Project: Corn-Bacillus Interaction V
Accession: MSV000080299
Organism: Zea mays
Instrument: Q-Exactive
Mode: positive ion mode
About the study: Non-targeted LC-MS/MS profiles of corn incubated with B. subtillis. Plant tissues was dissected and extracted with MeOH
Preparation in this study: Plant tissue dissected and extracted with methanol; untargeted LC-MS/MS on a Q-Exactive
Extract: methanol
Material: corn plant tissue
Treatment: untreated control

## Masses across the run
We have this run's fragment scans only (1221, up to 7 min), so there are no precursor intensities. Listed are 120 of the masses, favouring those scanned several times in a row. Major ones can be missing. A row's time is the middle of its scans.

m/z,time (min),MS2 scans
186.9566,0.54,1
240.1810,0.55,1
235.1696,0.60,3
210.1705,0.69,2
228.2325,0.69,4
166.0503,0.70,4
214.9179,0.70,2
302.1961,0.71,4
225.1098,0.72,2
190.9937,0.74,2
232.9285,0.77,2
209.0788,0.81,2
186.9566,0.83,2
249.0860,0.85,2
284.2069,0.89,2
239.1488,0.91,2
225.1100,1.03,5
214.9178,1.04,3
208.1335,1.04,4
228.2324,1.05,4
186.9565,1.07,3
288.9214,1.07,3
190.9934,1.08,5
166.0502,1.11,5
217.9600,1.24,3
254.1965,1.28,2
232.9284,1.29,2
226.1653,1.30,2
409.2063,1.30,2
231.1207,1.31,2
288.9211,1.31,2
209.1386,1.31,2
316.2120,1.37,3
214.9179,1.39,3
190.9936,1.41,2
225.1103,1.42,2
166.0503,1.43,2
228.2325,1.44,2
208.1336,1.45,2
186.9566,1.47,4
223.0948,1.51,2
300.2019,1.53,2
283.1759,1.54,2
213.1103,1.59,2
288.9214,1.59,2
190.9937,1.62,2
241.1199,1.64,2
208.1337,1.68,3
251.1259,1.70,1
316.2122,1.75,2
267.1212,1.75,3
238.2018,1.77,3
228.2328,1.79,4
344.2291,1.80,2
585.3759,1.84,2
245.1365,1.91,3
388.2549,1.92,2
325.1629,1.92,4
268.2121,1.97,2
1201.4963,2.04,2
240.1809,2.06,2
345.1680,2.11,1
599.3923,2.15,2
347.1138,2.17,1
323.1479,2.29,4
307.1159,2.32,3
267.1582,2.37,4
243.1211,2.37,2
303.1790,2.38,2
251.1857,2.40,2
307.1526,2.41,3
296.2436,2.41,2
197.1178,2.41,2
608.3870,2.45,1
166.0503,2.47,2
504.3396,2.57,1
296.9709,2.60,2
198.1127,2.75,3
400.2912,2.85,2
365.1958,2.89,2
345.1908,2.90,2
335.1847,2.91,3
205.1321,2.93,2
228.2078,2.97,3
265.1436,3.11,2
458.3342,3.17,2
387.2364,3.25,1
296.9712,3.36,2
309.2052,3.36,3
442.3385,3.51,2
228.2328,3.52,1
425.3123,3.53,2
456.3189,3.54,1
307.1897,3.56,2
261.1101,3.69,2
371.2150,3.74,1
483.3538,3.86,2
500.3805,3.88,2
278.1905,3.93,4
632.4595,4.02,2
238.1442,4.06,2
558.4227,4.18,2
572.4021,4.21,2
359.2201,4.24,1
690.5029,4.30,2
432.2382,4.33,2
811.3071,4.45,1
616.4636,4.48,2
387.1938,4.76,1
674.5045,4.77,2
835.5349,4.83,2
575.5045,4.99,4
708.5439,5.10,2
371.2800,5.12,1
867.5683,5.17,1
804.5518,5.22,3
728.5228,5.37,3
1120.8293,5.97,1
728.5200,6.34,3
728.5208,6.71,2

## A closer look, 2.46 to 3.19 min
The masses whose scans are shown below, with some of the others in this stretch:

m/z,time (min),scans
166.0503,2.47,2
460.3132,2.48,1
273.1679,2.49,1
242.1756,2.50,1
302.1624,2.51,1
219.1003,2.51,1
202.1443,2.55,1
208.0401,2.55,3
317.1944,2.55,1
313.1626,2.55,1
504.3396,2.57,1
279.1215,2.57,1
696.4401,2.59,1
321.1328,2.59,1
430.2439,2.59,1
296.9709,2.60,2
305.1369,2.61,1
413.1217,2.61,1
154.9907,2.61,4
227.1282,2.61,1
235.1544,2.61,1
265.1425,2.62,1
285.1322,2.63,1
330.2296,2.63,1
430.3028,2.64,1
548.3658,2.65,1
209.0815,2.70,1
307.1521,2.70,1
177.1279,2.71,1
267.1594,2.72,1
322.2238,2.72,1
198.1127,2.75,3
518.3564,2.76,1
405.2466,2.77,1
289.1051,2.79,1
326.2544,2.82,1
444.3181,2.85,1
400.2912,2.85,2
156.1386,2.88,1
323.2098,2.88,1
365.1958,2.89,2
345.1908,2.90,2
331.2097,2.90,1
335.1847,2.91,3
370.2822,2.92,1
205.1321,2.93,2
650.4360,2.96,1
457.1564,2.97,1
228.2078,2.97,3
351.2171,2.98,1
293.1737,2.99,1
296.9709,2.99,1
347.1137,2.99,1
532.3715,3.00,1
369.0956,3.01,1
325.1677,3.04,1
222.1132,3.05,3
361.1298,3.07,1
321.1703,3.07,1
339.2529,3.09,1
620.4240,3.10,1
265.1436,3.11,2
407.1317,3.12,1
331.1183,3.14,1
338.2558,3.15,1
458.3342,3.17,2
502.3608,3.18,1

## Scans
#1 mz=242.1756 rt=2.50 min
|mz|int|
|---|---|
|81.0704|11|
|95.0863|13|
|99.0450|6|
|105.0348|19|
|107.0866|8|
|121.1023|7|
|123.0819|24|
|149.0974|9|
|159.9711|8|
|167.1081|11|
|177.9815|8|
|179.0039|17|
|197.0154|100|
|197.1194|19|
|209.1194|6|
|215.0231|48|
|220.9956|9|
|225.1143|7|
Tentative composition C13H24NO3+. Much of the strong signal is not assigned to this ion.

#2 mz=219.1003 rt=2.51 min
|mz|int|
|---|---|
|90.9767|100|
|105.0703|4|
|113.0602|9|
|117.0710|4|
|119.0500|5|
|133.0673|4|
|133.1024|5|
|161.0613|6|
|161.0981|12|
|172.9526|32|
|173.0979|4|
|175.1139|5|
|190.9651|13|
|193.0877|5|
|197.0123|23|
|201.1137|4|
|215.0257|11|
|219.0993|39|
Ion formula C13H15O3+; adduct and structure open. A better scan would help confirm this. Much of the strong signal is not assigned to this ion.

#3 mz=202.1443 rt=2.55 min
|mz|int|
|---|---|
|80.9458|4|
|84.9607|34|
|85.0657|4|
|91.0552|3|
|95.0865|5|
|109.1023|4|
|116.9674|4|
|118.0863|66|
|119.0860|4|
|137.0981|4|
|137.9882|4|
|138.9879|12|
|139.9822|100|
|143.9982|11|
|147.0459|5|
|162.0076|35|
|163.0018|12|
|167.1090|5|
C10H20NO3+; most likely C10H19NO3 as [M+H]+. No structure assigned. Much of the strong signal is not assigned to this ion.

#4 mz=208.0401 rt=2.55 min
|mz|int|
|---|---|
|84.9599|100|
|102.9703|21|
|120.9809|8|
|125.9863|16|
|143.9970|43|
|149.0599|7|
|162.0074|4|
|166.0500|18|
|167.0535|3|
Reads as calcium adduct ion (CaC7H10N3O2+). A better scan would help confirm this. (p = 0.76)

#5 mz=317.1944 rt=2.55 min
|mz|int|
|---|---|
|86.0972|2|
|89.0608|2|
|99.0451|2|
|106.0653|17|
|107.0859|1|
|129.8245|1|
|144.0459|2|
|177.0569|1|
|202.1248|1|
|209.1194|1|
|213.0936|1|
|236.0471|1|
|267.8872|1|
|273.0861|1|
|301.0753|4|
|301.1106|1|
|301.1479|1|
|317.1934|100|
Fragments with one fitting formula: 107.0859 C8H11+, 106.0653 C7H8N+, 99.0451 C5H7O2+, 89.0608 C4H9O2+, 86.0972 C5H12N+.

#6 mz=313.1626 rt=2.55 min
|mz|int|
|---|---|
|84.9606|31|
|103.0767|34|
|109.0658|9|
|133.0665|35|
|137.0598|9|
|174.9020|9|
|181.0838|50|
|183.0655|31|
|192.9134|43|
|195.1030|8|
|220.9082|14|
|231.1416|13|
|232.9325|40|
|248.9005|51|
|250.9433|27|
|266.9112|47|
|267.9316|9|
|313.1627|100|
Tentative composition C14H26NaO6+. A better scan would help confirm this. Much of the strong signal is not assigned to this ion.

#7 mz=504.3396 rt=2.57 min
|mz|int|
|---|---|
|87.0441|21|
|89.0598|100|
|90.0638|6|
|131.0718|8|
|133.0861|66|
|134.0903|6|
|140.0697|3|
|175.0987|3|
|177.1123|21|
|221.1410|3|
Tentatively CCOCCOCCOCCOCCOCCOCCOCCOCCOCCOCCO (C22H46O11, [M+NH4]+). (p = 0.62). Likely class: Organooxygen compounds.
Peaks:
- m/z 177.1123 C8H17O4+
- m/z 133.0861 C6H13O3+
- m/z 89.0598 C4H9O2+
- m/z 87.0441 C4H7O2+
Chance of each structure for C22H46O11 [M+NH4]+:
- CCOCCOCCOCCOCCOCCOCCOCCOCCOCCOCCO (0.62)
- OCCOCCOCCOCCOCCCCOCCOCCOCCOCCOCCO (0.03)
- none of these (0.35)

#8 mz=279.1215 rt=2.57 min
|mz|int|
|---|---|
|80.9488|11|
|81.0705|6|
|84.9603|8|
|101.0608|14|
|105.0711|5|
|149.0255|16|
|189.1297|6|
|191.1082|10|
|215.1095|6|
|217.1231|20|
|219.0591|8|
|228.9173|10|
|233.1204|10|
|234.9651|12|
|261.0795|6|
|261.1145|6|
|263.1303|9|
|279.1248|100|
Ion formula C15H19O5+; adduct and structure open. A better scan would help confirm this.

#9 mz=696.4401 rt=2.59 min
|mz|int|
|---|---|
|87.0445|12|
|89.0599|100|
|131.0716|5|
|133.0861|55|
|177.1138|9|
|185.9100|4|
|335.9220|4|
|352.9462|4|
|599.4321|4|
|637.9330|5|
[M+NH4]+ of C30H62O16, probably HO-PEG15-OH, OCCOCCOCCOCCOCCOCCOCCOCCOCCOCCOCCOCCOCCOCCOCCO. (p = 0.88).
Peaks:
- m/z 133.0861 C6H13O3+ from *CCOCCOCCO
- m/z 131.0716 C6H11O3+
- m/z 89.0599 C4H9O2+ from *CCOCCO
- m/z 87.0445 C4H7O2+
Chance of each structure for C30H62O16 [M+NH4]+:
- HO-PEG15-OH, OCCOCCOCCOCCOCCOCCOCCOCCOCCOCCOCCOCCOCCOCCOCCO (0.88)
- none of these (0.12)

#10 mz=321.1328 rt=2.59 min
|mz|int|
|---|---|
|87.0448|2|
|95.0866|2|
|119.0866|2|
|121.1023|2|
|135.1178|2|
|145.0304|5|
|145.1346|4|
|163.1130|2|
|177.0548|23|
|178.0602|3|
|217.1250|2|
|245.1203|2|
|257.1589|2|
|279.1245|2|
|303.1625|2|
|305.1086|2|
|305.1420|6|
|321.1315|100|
Tentative composition C17H21O6+. (p = 0.59).
Peaks:
- m/z 321.1315 C17H21O6+ precursor
- m/z 279.1245 C15H19O5+
- m/z 177.0548 C10H9O3+
- m/z 163.1130 C11H15O+
- m/z 135.1178 C10H15+
- m/z 121.1023 C9H13+
- m/z 119.0866 C9H11+
- m/z 95.0866 C7H11+
- m/z 87.0448 C4H7O2+

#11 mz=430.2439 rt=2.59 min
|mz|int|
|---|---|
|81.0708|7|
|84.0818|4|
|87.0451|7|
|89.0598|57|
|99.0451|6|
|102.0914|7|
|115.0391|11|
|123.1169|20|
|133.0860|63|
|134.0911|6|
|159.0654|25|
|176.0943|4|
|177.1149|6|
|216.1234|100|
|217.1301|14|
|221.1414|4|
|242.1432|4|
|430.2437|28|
Tentative composition C21H36NO8+. (p = 0.68).
Peaks:
- m/z 430.2437 C21H36NO8+ precursor
- m/z 216.1234 C10H18NO4+
- m/z 159.0654 C7H11O4+
- m/z 133.0860 C6H13O3+
- m/z 123.1169 C9H15+
- m/z 115.0391 C5H7O3+
- m/z 102.0914 C5H12NO+
- m/z 99.0451 C5H7O2+
- m/z 89.0598 C4H9O2+
- m/z 87.0451 C4H7O2+
- m/z 84.0818 C5H10N+
- m/z 81.0708 C6H9+
Chance of each structure for C21H35NO8 [M+H]+:
- COC(=O)CCC(=O)OCCN1C(C)(C)CC(OC(=O)CCC(=O)OC)CC1(C)C (0.30)
- none of these (0.70)

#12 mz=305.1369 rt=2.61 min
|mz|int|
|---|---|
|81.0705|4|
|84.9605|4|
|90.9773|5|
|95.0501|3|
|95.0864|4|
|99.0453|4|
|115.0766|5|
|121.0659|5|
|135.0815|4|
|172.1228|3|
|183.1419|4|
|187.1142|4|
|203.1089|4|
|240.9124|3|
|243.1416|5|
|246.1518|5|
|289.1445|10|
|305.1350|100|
Tentative composition C15H22NaO5+. A better scan would help confirm this.

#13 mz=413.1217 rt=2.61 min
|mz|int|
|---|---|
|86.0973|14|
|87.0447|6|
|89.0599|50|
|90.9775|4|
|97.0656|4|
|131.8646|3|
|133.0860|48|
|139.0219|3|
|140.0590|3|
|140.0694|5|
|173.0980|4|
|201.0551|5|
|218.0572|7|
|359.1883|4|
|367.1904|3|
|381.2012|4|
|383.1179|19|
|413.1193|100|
Fragments with one fitting formula: 97.0656 C6H9O+, 89.0599 C4H9O2+, 87.0447 C4H7O2+, 86.0973 C5H12N+.

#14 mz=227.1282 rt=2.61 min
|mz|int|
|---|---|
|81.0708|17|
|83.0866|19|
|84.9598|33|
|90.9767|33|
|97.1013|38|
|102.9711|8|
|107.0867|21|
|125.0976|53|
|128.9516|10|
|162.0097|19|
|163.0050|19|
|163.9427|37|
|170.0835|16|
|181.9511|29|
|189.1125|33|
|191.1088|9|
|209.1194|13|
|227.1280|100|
Ion formula C12H19O4+; adduct and structure open. A better scan would help confirm this.

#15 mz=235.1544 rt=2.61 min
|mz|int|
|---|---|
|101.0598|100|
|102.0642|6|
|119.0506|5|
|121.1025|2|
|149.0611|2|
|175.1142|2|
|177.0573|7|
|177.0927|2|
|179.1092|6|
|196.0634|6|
Tentative formulas, best first: C11H23O5+ 0.60. Top candidate: [M+H]+ of C11H22O5. Assuming C11H23O5+: assigned product ions: 119.0506 C8H7O+, 101.0598 C5H9O2+.

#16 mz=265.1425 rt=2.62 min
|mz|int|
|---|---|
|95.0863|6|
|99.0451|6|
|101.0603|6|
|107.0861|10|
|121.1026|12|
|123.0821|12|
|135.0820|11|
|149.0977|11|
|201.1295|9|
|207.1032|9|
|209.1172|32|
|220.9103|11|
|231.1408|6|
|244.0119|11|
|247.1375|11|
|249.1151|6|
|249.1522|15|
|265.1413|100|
Tentative composition C15H21O4+. A better scan would help confirm this.

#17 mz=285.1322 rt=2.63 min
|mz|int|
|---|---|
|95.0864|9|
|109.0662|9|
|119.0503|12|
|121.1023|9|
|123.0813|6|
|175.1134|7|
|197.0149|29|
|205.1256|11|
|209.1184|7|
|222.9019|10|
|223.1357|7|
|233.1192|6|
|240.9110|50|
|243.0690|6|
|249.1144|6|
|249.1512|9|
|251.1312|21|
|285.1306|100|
Fragments with one fitting formula: 123.0813 C8H11O+, 121.1023 C9H13+, 109.0662 C7H9O+, 95.0864 C7H11+.

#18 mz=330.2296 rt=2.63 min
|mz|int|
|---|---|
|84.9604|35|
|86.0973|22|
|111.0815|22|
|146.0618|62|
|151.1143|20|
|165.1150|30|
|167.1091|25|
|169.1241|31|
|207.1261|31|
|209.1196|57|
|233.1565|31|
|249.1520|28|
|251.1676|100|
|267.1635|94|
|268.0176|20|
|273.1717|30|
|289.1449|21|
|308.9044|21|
Tentative composition C17H32NO5+. A better scan would help confirm this. Much of the strong signal is not assigned to this ion.

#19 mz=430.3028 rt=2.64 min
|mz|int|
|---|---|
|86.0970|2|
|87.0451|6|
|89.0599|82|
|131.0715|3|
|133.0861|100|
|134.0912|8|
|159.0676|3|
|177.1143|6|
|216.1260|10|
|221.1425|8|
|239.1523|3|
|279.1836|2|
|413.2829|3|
Tentative composition C19H44NO9+. (p = 0.54).
Peaks:
- m/z 133.0861 C6H13O3+
- m/z 89.0599 C4H9O2+
- m/z 87.0451 C4H7O2+

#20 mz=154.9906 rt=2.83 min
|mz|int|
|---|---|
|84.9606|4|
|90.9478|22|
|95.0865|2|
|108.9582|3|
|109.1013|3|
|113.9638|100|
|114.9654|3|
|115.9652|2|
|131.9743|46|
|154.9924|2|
Likely inorganic or metal-containing ion. (p = 0.80)

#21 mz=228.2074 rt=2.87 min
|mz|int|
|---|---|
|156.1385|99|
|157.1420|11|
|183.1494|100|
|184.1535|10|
Tentative composition C12H26N3O+. (p = 0.85).
Peaks:
- m/z 183.1494 C10H19N2O+
- m/z 156.1385 C9H18NO+

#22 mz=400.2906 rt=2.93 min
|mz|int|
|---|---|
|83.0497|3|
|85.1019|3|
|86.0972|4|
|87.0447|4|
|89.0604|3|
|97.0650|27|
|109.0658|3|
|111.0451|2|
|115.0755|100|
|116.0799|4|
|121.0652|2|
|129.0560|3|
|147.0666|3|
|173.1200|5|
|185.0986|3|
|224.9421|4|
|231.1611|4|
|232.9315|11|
C18H42NO8+; most likely C18H38O8 as [M+NH4]+. No structure assigned. (p = 0.90). Likely class: Organooxygen compounds. A better scan would help confirm this.
Peaks:
- m/z 115.0755 C6H11O2+
- m/z 97.0650 C6H9O+
- m/z 87.0447 C4H7O2+
Chance of each structure for C18H38O8 [M+NH4]+:
- CC(O)COC(C)COC(C)COC(C)COCCOCCOCCO (in silico) (0.07)
- CC(CO)OCC(C)OCC(C)OCC(C)OCCOCCOCCO (in silico) (0.05)
- none of these (0.88)

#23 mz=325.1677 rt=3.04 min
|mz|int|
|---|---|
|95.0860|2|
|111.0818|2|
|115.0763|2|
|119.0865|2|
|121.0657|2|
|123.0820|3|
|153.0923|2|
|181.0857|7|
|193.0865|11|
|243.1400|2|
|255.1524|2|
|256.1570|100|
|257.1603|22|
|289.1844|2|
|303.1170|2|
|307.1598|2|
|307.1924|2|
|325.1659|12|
Tentative formulas, best first: C17H26ClN2O2+ 0.14; C16H26N2O3P+ 0.12.

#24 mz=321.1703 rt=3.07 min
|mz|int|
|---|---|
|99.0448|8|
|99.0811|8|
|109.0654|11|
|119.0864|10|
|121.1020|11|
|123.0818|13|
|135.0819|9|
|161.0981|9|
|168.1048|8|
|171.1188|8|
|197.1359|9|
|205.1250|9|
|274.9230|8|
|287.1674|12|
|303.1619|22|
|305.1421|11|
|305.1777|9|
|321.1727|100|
C18H25O5+; most likely C18H24O5 as [M+H]+. No structure assigned.

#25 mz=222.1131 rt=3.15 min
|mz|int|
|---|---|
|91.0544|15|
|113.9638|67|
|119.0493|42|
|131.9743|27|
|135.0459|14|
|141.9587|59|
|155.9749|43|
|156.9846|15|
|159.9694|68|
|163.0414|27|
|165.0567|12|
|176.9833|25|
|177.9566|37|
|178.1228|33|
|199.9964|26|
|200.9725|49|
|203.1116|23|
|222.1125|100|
Ion formula C12H16NO3+; adduct and structure open. A better scan would help confirm this. Much of the strong signal is not assigned to this ion.

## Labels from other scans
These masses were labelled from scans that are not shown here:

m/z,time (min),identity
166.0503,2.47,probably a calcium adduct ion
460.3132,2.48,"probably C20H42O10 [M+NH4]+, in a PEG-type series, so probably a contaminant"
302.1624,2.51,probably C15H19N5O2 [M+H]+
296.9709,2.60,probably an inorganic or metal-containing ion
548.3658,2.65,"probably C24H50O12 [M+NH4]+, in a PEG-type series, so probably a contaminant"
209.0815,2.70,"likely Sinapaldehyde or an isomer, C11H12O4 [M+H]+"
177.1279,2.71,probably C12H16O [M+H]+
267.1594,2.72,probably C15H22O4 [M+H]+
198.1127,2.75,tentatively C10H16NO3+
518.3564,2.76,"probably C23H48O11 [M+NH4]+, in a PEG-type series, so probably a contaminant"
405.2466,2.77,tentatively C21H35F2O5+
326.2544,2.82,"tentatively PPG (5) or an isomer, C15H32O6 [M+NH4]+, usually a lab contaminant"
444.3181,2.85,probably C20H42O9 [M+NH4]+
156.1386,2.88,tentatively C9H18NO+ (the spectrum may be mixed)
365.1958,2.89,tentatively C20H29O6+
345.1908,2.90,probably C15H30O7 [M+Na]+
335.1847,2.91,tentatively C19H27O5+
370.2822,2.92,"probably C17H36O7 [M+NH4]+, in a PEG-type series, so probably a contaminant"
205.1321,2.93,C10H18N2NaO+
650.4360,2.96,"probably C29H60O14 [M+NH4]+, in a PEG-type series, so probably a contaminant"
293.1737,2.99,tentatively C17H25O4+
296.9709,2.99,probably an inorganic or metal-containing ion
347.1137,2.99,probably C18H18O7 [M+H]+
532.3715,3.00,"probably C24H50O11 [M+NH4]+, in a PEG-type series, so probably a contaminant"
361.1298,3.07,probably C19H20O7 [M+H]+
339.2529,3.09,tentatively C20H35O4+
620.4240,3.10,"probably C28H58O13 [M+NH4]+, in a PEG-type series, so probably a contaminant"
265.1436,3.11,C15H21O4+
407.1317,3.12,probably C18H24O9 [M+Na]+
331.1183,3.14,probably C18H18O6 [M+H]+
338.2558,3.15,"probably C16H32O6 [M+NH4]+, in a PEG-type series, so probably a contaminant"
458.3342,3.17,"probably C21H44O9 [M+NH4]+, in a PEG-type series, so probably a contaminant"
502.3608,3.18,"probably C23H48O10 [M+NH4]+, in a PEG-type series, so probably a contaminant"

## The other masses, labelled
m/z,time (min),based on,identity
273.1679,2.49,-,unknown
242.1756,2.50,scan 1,tentatively C13H24NO3+ (the spectrum may be mixed)
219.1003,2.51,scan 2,probably C13H15O3+ (the spectrum may be mixed)
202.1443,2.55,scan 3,probably C10H19NO3 [M+H]+ (the spectrum may be mixed)
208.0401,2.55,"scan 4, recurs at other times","probably a calcium adduct ion (perhaps background, or a peak's tail)"
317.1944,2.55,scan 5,unknown
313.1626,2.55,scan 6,tentatively C14H26NaO6+ (the spectrum may be mixed)
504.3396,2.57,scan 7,"tentatively CCOCCOCCOCCOCCOCCOCCOCCOCCOCCOCCO, C22H46O11 [M+NH4]+, usually a lab contaminant"
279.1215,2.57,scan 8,probably C15H19O5+
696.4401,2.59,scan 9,"likely HO-PEG15-OH, C30H62O16 [M+NH4]+, usually a lab contaminant"
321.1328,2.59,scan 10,tentatively C17H21O6+
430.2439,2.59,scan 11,tentatively C21H36NO8+
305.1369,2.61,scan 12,tentatively C15H22NaO5+
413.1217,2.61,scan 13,unknown
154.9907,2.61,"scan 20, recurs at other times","probably an inorganic or metal-containing ion (perhaps background, or a peak's tail)"
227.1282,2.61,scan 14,probably C12H19O4+
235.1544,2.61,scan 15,unknown
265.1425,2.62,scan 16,tentatively C15H21O4+
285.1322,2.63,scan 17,unknown
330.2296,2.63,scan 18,tentatively C17H32NO5+ (the spectrum may be mixed)
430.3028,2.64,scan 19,"tentatively C19H44NO9+, in a PEG-type series, so probably a contaminant"
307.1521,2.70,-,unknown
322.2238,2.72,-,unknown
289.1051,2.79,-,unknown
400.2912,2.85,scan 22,probably C18H38O8 [M+NH4]+
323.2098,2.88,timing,probably [M+H]+ of the molecule that gives 345.1908 (C15H30O7)
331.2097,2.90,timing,"probably [M+Na]+ of the molecule that gives 326.2544 (tentatively PPG (5) or an isomer), usually a lab contaminant"
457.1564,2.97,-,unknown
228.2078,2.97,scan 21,tentatively C12H26N3O+
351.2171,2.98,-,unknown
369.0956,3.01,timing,probably [M+Na]+ of the molecule that gives 347.1137 (C18H18O7)
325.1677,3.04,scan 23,unknown
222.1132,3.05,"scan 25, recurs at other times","probably C12H16NO3+ (the spectrum may be mixed) (perhaps background, or a peak's tail)"
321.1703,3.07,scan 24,probably C18H24O5 [M+H]+

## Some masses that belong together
- At 2.82 min, 2 masses probably come from one molecule, tentatively PPG (5) or an isomer (C15H32O6), usually a lab contaminant: 326.2544 [M+NH4]+ and 331.2097 [M+Na]+.
- At 2.90 min, 2 masses probably come from one molecule, C15H30O7: 345.1908 [M+Na]+ and 323.2098 [M+H]+.
- At 2.99 min, 2 masses probably come from one molecule, C18H18O7: 347.1137 [M+H]+ and 369.0956 [M+Na]+.